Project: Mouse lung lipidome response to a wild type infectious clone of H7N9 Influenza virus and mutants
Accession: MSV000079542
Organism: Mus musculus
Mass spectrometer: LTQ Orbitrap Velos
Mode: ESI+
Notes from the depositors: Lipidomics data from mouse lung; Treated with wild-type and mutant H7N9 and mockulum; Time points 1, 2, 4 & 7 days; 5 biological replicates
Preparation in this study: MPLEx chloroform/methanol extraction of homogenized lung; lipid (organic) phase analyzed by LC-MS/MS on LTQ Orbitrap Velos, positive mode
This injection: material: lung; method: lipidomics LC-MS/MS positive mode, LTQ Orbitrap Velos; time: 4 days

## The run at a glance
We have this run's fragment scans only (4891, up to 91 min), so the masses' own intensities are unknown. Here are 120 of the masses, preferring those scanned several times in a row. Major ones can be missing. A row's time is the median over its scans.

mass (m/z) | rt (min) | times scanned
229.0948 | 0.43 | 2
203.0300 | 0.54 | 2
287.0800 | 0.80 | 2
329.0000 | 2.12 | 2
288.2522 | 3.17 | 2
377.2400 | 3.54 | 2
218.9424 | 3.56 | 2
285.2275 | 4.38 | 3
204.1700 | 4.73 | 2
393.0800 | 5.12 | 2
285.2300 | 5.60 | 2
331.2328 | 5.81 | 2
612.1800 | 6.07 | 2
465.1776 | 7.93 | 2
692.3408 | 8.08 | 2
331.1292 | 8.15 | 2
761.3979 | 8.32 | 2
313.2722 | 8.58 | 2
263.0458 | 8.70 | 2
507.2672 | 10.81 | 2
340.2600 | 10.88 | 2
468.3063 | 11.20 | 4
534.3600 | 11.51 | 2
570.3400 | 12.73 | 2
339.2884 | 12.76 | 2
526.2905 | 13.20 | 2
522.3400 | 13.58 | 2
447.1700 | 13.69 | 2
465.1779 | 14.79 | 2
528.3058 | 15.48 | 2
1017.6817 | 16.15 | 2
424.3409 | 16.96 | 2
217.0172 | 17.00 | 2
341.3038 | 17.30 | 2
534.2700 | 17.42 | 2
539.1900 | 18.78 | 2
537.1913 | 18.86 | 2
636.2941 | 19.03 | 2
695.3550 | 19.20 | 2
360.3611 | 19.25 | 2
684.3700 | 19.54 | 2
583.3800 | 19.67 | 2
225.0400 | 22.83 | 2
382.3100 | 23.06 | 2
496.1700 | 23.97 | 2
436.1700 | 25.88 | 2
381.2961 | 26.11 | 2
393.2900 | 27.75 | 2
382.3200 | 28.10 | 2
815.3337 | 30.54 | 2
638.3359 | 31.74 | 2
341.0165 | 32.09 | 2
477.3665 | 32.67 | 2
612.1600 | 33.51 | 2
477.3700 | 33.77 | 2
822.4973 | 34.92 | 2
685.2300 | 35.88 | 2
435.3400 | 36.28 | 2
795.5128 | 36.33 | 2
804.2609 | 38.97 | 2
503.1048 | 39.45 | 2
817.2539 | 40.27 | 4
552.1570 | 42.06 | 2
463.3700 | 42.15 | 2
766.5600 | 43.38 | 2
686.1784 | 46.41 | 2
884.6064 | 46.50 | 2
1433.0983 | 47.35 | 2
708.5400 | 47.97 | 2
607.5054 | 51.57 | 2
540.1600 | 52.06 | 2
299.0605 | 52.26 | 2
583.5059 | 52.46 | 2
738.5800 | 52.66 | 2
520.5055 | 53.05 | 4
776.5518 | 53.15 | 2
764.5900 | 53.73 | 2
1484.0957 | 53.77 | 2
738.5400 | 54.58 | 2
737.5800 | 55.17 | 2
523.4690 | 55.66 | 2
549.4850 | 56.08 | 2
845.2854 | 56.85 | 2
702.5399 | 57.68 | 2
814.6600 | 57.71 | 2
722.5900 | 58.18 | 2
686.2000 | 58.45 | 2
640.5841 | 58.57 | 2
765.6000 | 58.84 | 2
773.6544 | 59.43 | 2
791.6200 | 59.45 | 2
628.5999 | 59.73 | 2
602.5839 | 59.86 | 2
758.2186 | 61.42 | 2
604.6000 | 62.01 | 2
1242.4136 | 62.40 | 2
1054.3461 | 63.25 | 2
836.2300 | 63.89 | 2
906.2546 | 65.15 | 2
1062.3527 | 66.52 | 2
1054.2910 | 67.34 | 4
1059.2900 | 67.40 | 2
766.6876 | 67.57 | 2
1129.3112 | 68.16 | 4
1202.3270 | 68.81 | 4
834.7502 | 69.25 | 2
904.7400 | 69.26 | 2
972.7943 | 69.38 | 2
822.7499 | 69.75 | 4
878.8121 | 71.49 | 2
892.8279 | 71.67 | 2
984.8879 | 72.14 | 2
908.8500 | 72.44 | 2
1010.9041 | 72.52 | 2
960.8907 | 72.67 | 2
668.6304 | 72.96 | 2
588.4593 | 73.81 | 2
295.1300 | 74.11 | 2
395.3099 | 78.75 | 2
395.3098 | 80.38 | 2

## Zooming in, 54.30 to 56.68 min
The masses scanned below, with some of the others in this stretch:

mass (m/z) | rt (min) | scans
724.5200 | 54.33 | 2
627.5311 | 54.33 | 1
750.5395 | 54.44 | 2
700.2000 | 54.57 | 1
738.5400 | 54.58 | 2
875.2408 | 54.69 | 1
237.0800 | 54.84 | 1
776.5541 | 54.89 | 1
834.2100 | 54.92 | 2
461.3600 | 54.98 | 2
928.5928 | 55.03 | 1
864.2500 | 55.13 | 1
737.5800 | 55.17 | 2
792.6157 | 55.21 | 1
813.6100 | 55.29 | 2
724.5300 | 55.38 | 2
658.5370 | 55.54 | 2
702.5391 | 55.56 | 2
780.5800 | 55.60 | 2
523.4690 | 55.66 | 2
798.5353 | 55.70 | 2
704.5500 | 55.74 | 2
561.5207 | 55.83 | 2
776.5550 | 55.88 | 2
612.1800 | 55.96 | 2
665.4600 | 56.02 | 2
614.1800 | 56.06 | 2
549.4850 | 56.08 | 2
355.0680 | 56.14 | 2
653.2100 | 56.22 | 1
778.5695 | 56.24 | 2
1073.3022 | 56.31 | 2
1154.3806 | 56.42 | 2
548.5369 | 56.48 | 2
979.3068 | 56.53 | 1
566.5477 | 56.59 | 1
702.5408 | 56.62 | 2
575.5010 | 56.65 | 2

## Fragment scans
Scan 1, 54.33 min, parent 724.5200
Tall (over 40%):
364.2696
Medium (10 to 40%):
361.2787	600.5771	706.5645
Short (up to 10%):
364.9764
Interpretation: Composition C41H75NO7P+; not identified further. A better scan would help confirm this.

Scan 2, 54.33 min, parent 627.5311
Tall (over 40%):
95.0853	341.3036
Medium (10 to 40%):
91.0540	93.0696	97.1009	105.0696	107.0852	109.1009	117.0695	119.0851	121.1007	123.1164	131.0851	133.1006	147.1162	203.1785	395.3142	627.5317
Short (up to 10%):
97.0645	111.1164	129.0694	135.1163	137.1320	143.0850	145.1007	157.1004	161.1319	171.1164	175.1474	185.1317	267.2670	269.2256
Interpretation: Ion formula probably C41H71O4+.
Annotated peaks:
  627.5317 C41H71O4+ (precursor)
  395.3142 C24H43O4+
  341.3036 C21H41O3+
  269.2256 C20H29+
  267.2670 C18H35O+
  203.1785 C15H23+
  185.1317 C14H17+
  175.1474 C13H19+
  171.1164 C13H15+
  161.1319 C12H17+
  157.1004 C12H13+
  147.1162 C11H15+
  145.1007 C11H13+
  143.0850 C11H11+
  137.1320 C10H17+
  135.1163 C10H15+
  133.1006 C10H13+
  131.0851 C10H11+
  129.0694 C10H9+
  123.1164 C9H15+
  121.1007 C9H13+
  119.0851 C9H11+
  117.0695 C9H9+
  111.1164 C8H15+
  109.1009 C8H13+
  107.0852 C8H11+
  105.0696 C8H9+
  97.1009 C7H13+
  97.0645 C6H9O+
  95.0853 C7H11+
  93.0696 C7H9+
  91.0540 C7H7+

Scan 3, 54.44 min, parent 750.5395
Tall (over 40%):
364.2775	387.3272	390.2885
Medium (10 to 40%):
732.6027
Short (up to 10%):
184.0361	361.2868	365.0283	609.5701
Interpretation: Ion formula probably C43H77NO7P+.

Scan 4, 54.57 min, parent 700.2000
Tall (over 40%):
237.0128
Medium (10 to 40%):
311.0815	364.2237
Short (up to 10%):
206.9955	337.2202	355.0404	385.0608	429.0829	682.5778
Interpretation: Level 4: C32H37F3NO11S+.
Annotated peaks:
  385.0608 C10H19F2O11S+
  364.2237 C22H29F3N+

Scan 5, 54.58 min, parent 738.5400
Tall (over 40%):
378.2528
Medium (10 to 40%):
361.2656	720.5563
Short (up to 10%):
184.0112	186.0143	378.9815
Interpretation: Ion formula probably C42H77NO7P+. (p = 0.51)

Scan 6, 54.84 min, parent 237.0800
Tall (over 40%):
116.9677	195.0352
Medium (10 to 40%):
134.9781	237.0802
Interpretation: Reads as inorganic or metal-containing ion. (p = 0.93)

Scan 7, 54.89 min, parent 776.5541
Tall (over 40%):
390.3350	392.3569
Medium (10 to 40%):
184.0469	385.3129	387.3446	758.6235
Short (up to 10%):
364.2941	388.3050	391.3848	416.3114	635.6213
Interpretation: Composition C45H79NO7P+; not identified further. (p = 0.96). Class: Glycerophospholipids. A better scan would help confirm this.
Annotated peaks:
  390.3350 C25H44NO2+
  387.3446 C23H47O4+

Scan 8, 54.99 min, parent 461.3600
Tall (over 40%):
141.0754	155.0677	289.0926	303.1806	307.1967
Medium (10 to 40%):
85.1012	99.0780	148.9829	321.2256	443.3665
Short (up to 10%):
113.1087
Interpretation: Ion formula probably C29H49O4+. A better scan would help confirm this. Much of the strong signal is not assigned to this ion.

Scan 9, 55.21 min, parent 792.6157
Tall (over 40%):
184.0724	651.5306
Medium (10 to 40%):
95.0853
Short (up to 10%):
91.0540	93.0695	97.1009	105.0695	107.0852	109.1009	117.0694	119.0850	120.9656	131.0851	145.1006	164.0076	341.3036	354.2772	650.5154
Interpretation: By mass alone: 131.0851 C10H11+, 119.0850 C9H11+, 117.0694 C9H9+, 109.1009 C8H13+, 105.0695 C8H9+, 95.0853 C7H11+, 93.0695 C7H9+, 91.0540 C7H7+.

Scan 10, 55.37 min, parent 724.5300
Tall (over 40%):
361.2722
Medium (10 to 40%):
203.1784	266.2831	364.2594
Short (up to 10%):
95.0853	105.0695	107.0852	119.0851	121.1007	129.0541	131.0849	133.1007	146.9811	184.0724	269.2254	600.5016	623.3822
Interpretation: By mass alone: 133.1007 C10H13+, 129.0541 C6H9O3+, 119.0851 C9H11+. Formula candidates: C41H74NO9+ 0.24; C39H75NNaO9+ 0.10.

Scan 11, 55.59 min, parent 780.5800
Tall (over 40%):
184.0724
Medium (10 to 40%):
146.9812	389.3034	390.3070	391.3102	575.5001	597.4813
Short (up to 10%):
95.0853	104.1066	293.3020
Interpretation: By mass alone: 104.1066 C5H14NO+, 95.0853 C7H11+.

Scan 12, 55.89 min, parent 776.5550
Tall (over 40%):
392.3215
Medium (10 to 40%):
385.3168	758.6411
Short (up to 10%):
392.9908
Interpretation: Composition C45H79NO7P+; not identified further. A better scan would help confirm this.

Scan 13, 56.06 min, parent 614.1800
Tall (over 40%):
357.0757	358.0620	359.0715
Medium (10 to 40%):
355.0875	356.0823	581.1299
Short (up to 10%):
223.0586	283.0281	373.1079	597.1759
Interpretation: Formula candidates: C25H32N3O15+ 0.08.

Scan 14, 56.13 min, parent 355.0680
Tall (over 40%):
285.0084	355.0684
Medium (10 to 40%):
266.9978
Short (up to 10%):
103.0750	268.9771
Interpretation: Reads as siloxane background ion. (p = 0.95)

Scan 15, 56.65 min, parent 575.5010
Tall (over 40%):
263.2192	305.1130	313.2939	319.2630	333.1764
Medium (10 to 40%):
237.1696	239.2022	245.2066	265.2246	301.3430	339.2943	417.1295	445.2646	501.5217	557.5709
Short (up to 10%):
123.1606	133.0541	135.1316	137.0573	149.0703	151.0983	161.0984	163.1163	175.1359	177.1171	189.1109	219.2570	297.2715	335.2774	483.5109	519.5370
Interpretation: Ion formula probably C37H67O4+. Much of the strong signal is not assigned to this ion.

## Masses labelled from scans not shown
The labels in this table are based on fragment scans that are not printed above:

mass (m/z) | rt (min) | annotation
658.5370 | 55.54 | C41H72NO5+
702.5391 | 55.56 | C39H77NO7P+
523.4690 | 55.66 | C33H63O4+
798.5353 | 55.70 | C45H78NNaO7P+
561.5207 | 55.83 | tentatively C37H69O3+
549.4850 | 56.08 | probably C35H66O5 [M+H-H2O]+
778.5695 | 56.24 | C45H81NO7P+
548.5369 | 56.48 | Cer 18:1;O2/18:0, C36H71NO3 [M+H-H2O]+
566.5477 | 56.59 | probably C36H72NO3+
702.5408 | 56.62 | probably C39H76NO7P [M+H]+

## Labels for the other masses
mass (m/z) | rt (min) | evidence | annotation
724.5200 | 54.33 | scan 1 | probably C41H75NO7P+
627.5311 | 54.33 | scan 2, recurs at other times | tentatively C41H71O4+ (perhaps background, or a peak's tail)
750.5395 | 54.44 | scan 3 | tentatively C43H77NO7P+
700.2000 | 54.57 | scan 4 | C32H37F3NO11S+
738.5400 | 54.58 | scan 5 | tentatively C42H77NO7P+
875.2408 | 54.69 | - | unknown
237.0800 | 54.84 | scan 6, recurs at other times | probably an inorganic or metal-containing ion (perhaps background, or a peak's tail)
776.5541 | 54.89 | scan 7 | probably C45H79NO7P+
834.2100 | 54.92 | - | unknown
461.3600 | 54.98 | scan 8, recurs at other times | tentatively C29H49O4+ (the spectrum may be mixed) (perhaps background, or a peak's tail)
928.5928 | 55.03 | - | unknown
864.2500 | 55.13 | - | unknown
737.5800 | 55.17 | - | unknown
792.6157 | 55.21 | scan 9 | unknown
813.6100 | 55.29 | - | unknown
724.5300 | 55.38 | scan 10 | unknown
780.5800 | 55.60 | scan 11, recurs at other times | unknown (perhaps background, or a peak's tail)
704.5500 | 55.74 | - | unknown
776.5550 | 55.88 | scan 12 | probably C45H79NO7P+
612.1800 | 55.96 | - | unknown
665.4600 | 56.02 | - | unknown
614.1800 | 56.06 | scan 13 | unknown
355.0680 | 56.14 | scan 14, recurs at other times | probably a siloxane background ion (perhaps background, or a peak's tail)
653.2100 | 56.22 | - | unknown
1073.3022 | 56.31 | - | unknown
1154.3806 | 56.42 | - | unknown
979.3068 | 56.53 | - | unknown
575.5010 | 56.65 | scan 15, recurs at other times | tentatively C37H67O4+ (the spectrum may be mixed) (perhaps background, or a peak's tail)